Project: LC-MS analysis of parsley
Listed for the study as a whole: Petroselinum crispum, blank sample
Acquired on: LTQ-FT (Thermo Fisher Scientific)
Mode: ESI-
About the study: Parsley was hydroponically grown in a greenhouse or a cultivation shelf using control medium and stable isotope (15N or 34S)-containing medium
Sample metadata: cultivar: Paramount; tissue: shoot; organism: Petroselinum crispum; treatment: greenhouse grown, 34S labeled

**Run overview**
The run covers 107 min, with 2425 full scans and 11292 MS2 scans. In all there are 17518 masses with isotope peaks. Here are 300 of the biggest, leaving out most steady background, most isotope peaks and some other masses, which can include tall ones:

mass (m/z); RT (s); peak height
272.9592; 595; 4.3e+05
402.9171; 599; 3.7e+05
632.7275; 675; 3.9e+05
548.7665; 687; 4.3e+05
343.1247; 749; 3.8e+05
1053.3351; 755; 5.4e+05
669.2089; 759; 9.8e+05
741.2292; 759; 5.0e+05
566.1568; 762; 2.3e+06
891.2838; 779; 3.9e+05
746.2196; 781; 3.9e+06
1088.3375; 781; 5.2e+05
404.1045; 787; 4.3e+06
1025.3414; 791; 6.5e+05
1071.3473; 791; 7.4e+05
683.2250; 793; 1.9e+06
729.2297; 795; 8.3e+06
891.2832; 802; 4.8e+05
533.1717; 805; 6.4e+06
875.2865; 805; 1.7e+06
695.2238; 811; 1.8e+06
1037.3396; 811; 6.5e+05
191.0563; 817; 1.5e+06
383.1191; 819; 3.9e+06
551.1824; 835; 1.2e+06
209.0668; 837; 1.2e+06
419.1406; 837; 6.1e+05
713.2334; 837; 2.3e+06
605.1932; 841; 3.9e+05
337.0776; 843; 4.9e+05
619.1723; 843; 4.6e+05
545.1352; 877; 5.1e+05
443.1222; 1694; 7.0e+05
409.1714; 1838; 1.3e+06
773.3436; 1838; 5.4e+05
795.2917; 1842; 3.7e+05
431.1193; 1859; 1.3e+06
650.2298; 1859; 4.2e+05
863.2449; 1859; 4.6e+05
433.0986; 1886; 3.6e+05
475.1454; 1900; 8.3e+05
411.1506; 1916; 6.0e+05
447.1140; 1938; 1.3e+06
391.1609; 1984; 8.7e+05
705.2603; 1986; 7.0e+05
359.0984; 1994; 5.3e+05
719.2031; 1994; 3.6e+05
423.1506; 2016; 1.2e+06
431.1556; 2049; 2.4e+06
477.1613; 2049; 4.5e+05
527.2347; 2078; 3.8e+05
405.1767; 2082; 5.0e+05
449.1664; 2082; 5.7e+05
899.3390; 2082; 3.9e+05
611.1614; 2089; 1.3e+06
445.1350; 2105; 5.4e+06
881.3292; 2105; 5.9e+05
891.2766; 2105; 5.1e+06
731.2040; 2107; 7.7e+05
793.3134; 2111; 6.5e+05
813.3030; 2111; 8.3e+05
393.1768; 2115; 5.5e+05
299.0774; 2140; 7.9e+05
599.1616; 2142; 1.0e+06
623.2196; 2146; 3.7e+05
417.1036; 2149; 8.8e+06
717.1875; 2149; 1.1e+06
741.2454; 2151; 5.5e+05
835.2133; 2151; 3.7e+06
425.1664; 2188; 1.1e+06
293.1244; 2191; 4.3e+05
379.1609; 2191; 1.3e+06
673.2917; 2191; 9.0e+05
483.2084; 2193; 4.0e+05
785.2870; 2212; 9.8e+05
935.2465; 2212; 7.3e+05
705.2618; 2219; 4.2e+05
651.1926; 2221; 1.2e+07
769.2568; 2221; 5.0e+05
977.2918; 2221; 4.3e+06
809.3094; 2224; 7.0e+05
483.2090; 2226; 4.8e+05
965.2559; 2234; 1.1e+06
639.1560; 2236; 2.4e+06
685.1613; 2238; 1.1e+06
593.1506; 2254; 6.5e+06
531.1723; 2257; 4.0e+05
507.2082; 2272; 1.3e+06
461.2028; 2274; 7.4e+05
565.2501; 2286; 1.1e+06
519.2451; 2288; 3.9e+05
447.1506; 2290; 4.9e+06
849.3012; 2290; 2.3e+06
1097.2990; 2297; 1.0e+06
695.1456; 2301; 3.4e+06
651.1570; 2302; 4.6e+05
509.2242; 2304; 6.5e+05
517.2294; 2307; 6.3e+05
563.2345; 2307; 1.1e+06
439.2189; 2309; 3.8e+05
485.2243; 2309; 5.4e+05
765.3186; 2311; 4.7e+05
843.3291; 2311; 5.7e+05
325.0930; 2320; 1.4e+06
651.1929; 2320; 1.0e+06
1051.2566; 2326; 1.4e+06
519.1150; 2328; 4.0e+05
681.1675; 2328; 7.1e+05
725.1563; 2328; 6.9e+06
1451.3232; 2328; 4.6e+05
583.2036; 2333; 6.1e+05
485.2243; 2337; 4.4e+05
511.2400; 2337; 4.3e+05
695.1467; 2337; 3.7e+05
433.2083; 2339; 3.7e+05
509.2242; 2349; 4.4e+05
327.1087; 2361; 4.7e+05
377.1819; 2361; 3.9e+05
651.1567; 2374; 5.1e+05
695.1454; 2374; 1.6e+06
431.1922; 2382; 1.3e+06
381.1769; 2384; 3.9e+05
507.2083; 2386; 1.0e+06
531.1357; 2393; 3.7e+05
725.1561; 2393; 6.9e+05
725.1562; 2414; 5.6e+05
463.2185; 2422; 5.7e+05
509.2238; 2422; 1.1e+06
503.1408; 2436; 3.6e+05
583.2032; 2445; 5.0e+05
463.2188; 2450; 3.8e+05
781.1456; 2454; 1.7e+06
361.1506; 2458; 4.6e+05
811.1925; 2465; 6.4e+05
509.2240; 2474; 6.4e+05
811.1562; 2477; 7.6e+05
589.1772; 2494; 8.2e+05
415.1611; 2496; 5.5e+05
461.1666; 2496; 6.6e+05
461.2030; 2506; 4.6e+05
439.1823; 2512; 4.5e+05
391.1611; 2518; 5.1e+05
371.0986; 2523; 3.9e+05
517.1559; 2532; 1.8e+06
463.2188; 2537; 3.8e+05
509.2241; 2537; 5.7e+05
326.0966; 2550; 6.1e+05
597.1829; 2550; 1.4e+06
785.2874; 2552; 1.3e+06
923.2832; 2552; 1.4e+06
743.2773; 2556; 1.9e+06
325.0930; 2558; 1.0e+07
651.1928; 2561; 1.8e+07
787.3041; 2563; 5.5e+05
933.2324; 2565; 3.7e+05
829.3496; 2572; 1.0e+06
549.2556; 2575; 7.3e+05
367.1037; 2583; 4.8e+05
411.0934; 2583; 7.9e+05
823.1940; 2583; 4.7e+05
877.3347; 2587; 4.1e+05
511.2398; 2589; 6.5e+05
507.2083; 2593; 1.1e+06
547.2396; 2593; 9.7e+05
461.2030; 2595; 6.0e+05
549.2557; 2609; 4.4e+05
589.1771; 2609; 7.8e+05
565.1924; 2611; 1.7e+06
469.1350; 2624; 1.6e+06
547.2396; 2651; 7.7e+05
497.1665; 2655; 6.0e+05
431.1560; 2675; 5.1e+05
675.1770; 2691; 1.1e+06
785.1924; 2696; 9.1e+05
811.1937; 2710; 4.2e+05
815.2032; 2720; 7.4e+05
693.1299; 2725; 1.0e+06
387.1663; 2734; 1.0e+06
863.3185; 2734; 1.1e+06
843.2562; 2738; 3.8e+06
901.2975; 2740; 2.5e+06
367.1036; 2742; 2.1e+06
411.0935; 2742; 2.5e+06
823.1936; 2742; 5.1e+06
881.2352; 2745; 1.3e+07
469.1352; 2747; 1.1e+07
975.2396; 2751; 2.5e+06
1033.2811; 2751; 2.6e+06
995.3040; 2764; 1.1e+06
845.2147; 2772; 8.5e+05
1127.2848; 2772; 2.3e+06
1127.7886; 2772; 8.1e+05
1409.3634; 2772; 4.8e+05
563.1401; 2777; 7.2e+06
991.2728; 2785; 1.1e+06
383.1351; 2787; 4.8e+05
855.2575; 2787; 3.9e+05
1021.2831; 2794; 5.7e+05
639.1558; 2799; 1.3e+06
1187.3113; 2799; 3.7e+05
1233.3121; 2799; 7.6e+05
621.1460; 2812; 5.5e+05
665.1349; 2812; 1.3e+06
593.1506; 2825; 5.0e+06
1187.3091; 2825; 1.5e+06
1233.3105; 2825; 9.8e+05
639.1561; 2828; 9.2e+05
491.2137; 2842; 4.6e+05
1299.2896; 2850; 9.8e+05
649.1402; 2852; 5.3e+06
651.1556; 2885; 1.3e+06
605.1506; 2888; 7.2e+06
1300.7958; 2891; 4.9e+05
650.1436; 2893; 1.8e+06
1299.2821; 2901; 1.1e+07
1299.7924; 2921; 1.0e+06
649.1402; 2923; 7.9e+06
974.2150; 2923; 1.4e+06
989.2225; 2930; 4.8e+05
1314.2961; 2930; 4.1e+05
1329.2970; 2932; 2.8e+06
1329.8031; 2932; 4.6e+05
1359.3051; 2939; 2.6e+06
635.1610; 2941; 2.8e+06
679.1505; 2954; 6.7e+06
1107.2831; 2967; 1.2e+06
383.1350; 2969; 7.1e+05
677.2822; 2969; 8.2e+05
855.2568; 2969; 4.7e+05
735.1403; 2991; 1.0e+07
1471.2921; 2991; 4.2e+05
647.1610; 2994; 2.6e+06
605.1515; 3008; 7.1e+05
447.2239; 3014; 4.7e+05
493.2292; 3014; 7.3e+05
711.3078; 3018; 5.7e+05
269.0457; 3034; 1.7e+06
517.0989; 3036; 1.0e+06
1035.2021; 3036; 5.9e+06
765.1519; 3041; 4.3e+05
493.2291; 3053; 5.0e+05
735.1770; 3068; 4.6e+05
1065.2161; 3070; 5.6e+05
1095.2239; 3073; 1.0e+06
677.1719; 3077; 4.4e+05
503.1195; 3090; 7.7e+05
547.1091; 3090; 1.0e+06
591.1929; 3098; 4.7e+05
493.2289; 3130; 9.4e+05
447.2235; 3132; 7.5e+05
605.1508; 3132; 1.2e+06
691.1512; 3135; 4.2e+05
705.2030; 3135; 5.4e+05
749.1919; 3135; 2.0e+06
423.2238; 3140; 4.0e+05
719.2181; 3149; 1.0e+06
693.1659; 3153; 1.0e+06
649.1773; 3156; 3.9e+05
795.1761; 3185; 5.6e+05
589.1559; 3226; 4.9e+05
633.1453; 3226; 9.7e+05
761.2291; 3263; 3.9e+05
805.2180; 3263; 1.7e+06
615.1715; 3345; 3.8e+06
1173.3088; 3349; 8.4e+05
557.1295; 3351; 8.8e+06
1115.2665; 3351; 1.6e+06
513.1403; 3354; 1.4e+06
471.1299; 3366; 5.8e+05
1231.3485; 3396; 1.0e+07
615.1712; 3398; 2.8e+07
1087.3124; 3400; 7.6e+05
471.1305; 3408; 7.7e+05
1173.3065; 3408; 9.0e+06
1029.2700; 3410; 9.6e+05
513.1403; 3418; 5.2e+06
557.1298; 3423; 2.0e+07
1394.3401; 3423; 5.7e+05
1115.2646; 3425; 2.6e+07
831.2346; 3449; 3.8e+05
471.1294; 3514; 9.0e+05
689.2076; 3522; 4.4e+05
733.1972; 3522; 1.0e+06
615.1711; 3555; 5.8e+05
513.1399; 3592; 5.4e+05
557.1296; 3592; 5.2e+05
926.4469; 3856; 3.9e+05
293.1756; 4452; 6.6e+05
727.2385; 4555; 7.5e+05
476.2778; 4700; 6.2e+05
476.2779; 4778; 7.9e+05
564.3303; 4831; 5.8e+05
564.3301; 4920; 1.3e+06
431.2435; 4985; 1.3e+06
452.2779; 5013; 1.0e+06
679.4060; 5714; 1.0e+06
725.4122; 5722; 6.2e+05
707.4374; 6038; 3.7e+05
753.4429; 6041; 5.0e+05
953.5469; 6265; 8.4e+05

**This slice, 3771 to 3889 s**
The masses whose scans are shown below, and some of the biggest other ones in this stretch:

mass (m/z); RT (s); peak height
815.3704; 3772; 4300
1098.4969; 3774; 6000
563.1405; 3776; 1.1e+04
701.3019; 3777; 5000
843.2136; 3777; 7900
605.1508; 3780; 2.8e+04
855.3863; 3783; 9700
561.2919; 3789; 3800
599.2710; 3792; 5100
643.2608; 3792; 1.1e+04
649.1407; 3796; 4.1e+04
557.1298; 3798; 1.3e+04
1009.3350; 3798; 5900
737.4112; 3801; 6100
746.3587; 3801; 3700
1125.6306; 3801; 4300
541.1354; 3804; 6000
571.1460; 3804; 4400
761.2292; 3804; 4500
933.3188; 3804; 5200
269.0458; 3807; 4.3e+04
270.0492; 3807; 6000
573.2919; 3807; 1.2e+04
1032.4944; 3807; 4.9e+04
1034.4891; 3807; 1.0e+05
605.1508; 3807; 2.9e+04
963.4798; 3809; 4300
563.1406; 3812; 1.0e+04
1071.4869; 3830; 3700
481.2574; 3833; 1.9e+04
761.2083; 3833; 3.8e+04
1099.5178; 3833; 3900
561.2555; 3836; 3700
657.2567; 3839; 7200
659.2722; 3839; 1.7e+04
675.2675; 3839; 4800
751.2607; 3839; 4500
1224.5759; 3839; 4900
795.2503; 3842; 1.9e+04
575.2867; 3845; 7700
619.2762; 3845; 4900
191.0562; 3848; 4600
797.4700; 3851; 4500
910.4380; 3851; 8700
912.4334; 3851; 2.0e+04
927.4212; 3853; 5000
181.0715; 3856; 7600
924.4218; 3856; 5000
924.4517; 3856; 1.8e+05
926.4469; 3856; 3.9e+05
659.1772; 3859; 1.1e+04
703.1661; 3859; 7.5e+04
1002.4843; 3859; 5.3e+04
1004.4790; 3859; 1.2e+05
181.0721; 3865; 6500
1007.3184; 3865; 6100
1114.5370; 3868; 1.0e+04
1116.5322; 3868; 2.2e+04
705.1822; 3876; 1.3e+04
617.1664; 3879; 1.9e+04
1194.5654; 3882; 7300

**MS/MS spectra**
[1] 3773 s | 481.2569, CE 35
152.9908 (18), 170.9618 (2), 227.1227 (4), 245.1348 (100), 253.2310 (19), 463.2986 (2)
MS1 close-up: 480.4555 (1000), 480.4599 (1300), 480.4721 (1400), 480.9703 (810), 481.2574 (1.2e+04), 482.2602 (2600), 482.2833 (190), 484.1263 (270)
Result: Best ion formula, uncertain: C22H42O9P-. A better scan would help confirm this.

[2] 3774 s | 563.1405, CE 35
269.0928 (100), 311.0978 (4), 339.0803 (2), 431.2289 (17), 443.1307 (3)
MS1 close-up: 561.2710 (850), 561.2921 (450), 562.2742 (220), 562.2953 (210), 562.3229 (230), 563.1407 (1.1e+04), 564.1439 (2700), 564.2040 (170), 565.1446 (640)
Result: Ion formula C26H27O14-; adduct and structure open. A better scan would help confirm this. Some main peaks are unassigned, so the spectrum may be mixed.

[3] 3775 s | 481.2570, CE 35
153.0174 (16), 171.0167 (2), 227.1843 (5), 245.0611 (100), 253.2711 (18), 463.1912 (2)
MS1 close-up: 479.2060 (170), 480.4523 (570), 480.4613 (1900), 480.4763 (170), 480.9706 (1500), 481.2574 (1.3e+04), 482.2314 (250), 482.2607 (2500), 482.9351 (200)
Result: Best ion formula, uncertain: C22H42O9P-. A better scan would help confirm this.

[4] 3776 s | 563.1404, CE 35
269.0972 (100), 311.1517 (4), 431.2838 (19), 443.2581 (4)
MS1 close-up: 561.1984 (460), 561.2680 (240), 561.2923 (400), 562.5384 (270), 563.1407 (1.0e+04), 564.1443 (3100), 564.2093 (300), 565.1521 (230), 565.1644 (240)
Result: Ion formula C26H27O14-; adduct and structure open.
Chance of each structure for C26H28O14 [M-H]-:
Schaftoside, O=c1cc(-c2ccc(O)cc2)oc2c(C3OCC(O)C(O)C3O)c(O)c(C3OC(CO)C(O)C(O)C3O)c(O)c12, p=20%
Apiin, O=c1cc(-c2ccc(O)cc2)oc2cc(OC3OC(CO)C(O)C(O)C3OC3OCC(O)(CO)C3O)cc(O)c12, p=7%
Isoschaftoside, O=c1cc(-c2ccc(O)cc2)oc2c(C3OC(CO)C(O)C(O)C3O)c(O)c(C3OCC(O)C(O)C3O)c(O)c12, p=4%
not listed, p=69%
Annotated peaks:
m/z 269.0972 C20H13O-

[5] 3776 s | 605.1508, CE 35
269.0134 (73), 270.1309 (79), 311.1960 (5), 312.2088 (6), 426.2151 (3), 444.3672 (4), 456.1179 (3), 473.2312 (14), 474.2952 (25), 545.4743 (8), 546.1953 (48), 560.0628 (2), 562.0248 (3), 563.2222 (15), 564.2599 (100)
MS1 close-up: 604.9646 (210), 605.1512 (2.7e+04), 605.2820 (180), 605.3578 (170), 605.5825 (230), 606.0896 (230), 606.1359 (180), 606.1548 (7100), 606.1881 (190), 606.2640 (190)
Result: Best ion formula, uncertain: C28H29O15-. A better scan would help confirm this. Some main peaks are unassigned, so the spectrum may be mixed.

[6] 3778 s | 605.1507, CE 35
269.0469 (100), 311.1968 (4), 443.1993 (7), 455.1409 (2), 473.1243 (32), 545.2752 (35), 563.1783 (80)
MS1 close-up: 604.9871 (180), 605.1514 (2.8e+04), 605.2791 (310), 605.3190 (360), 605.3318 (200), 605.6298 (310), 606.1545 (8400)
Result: Best ion formula, uncertain: C28H29O15-.

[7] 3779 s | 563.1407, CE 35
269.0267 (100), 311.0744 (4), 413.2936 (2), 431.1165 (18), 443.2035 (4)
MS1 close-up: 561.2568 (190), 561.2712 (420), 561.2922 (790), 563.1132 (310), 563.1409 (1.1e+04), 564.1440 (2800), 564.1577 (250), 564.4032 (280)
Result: Best ion formula, uncertain: C26H27O14-. A better scan would help confirm this.

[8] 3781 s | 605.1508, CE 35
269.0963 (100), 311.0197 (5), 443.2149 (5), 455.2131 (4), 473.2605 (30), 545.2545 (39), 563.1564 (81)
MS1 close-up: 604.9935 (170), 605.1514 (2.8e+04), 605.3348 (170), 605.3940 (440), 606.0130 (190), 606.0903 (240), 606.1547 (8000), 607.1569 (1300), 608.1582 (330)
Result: Best ion formula, uncertain: C28H29O15-. A better scan would help confirm this. Some main peaks are unassigned, so the spectrum may be mixed.

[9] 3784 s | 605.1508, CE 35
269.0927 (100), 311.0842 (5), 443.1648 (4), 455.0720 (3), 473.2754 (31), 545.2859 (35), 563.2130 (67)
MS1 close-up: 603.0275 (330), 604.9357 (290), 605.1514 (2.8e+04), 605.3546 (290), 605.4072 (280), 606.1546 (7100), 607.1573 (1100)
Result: Ion formula C28H29O15-; adduct and structure open. A better scan would help confirm this. Some main peaks are unassigned, so the spectrum may be mixed.

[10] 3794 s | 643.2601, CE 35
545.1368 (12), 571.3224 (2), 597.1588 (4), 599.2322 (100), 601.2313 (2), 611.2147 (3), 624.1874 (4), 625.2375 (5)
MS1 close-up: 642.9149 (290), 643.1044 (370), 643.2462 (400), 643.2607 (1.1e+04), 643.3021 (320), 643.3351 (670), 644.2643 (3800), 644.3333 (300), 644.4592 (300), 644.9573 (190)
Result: Ranked ion formulas (unconfirmed): C30H43O15-, score 0.25.

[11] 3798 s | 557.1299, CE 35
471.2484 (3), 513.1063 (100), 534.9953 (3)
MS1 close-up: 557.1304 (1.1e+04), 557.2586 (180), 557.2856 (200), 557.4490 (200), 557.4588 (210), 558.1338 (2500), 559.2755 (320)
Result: Ranked ion formulas (unconfirmed): C27H25O13-, score 0.81. Top candidate: [M-H]- of C27H26O13.

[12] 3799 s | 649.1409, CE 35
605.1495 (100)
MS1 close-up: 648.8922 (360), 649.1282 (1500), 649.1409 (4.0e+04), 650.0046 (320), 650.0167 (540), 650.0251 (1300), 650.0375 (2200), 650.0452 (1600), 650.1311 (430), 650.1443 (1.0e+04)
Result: Best ion formula, uncertain: C29H29O17-.
Chance of each structure for C29H30O17 [M-H]-:
Malonylapiin, O=C(O)CC(=O)OCC1OC(Oc2cc(O)c3c(=O)cc(-c4ccc(O)cc4)oc3c2)C(OC2OCC(O)(CO)C2O)C(O)C1O, p=14%
not listed, p=86%
Annotated peaks:
m/z 605.1495 C28H29O15-

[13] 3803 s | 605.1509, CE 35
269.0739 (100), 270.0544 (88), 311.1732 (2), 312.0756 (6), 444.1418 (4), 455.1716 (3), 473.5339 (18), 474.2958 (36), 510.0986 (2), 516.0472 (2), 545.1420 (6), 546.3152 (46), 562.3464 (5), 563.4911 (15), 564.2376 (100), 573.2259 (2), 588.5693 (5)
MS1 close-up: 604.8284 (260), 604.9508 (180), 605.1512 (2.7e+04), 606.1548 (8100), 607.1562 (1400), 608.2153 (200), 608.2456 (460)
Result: Best ion formula, uncertain: C28H29O15-. Some main peaks are unassigned, so the spectrum may be mixed.

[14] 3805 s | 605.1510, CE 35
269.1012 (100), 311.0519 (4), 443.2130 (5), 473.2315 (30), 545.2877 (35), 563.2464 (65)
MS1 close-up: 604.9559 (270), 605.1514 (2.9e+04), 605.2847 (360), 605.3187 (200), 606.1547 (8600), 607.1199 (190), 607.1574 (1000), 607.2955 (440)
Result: Best ion formula, uncertain: C28H29O15-. A better scan would help confirm this. Some main peaks are unassigned, so the spectrum may be mixed.

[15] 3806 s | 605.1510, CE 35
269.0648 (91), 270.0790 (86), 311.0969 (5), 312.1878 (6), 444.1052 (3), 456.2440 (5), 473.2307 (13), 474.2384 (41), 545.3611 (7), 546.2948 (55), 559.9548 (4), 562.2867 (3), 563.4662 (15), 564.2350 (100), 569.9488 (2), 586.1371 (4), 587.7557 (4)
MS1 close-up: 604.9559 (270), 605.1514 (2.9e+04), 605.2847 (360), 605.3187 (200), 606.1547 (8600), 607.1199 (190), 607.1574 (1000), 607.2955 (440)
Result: Best ion formula, uncertain: C28H29O15-. Some main peaks are unassigned, so the spectrum may be mixed.

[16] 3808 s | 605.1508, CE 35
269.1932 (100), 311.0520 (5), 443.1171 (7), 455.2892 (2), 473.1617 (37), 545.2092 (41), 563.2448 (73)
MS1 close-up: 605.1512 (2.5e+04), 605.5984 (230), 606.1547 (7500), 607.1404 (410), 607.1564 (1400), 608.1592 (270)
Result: Best ion formula, uncertain: C28H29O15-. A better scan would help confirm this. Some main peaks are unassigned, so the spectrum may be mixed.

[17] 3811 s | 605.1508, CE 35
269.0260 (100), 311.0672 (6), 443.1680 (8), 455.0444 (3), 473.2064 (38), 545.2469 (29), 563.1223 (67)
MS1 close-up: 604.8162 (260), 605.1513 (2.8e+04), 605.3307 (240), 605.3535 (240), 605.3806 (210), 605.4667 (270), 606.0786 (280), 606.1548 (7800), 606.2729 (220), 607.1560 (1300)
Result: Ion formula C28H29O15-; adduct and structure open. A better scan would help confirm this. Some main peaks are unassigned, so the spectrum may be mixed.

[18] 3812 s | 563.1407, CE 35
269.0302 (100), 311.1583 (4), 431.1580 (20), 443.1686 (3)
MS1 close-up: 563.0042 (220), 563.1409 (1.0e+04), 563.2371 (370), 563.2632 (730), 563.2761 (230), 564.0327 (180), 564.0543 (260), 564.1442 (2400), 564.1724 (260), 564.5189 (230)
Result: Best ion formula, uncertain: C26H27O14-.
Annotated peaks:
m/z 269.0302 C11H9O8-

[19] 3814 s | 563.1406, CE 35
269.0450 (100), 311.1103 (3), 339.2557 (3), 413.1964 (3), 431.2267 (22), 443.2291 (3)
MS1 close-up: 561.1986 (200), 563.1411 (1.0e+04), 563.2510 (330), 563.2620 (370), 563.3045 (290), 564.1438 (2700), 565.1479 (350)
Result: Best ion formula, uncertain: C26H27O14-.
Chance of each structure for C26H28O14 [M-H]-:
Apiin, O=c1cc(-c2ccc(O)cc2)oc2cc(OC3OC(CO)C(O)C(O)C3OC3OCC(O)(CO)C3O)cc(O)c12, p=13%
not listed, p=87%
Annotated peaks:
m/z 269.0450 C15H9O5-

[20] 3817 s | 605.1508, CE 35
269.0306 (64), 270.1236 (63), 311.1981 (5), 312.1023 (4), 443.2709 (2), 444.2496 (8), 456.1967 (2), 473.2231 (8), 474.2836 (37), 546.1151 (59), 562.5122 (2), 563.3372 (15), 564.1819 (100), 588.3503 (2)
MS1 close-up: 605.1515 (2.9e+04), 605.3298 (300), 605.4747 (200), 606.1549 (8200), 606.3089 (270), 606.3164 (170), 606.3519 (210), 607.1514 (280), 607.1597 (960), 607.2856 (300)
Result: Ion formula C28H29O15-; adduct and structure open. A better scan would help confirm this. Some main peaks are unassigned, so the spectrum may be mixed.

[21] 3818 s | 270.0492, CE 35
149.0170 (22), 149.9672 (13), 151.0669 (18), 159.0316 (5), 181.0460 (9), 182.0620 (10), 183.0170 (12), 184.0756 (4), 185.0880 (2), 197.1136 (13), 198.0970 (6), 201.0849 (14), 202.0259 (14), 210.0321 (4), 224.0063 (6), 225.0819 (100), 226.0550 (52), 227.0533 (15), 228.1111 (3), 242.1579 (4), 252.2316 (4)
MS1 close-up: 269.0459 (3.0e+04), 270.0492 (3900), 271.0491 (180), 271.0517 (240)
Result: Best ion formula, uncertain: C15H9O5-. What was isolated is the M+1 isotope of that ion.

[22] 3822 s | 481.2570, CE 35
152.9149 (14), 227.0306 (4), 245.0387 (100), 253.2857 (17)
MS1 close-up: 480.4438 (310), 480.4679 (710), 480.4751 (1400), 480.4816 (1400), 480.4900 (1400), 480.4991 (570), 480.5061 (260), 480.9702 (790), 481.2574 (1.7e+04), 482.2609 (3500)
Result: Best ion formula, uncertain: C22H42O9P-.

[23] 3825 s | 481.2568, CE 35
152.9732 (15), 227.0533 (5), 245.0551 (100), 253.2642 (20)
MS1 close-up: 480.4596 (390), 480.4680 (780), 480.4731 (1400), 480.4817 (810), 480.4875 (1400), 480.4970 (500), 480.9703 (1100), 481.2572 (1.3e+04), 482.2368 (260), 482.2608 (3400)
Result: Best ion formula, uncertain: C22H42O9P-. A better scan would help confirm this. Some main peaks are unassigned, so the spectrum may be mixed.

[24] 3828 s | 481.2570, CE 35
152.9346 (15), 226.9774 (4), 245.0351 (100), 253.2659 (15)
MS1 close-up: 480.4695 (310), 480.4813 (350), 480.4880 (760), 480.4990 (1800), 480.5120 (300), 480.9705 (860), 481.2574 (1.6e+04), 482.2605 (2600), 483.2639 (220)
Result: Best ion formula, uncertain: C22H42O9P-. A better scan would help confirm this.

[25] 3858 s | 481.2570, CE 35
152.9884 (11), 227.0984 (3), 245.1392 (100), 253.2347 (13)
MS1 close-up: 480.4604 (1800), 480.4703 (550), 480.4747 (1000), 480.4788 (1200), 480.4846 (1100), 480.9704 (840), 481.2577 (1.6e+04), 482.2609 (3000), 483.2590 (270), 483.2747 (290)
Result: Likely the lipid LPA 18:1 (C21H41O7P, [M+HCOO]-). A better scan would help confirm this.
Annotated peaks:
m/z 245.1392 C12H21O5-

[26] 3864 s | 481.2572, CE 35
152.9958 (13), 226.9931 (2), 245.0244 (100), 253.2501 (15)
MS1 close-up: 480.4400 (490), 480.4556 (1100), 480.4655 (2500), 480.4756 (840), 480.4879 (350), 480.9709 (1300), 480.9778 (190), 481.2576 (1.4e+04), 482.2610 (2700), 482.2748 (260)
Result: Best ion formula, uncertain: C22H42O9P-.

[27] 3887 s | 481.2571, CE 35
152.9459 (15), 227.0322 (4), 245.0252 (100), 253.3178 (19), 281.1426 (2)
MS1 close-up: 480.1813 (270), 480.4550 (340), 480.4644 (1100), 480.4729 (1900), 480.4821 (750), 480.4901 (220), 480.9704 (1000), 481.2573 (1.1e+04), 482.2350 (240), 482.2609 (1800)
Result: Best ion formula, uncertain: C22H42O9P-.

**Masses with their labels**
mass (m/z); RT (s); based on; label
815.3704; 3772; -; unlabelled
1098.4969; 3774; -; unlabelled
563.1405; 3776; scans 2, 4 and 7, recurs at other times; probably C26H27O14- (the spectrum may be mixed) (perhaps background, or a peak's tail)
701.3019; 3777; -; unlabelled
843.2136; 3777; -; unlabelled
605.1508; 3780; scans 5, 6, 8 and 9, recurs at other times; tentatively C28H29O15- (the spectrum may be mixed) (perhaps background, or a peak's tail)
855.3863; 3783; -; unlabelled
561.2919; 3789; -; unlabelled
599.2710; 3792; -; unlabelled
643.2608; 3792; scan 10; unlabelled
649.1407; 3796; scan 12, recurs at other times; tentatively C29H29O17- (perhaps background, or a peak's tail)
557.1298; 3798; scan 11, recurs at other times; unlabelled (perhaps background, or a peak's tail)
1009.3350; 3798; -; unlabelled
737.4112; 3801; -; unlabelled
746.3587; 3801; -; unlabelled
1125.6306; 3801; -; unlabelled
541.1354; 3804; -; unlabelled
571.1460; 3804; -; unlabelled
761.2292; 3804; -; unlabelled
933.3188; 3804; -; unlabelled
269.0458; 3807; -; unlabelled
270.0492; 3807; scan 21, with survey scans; probably an isotope peak of 269.0458
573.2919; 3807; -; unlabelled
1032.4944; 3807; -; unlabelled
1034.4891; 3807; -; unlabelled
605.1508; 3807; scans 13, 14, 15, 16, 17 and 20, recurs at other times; tentatively C28H29O15- (the spectrum may be mixed) (perhaps background, or a peak's tail)
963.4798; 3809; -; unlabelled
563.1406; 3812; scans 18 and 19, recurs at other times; tentatively C26H27O14- (perhaps background, or a peak's tail)
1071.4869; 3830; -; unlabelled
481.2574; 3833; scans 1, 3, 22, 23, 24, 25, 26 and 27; likely LPA 18:1, C21H41O7P [M+HCOO]-
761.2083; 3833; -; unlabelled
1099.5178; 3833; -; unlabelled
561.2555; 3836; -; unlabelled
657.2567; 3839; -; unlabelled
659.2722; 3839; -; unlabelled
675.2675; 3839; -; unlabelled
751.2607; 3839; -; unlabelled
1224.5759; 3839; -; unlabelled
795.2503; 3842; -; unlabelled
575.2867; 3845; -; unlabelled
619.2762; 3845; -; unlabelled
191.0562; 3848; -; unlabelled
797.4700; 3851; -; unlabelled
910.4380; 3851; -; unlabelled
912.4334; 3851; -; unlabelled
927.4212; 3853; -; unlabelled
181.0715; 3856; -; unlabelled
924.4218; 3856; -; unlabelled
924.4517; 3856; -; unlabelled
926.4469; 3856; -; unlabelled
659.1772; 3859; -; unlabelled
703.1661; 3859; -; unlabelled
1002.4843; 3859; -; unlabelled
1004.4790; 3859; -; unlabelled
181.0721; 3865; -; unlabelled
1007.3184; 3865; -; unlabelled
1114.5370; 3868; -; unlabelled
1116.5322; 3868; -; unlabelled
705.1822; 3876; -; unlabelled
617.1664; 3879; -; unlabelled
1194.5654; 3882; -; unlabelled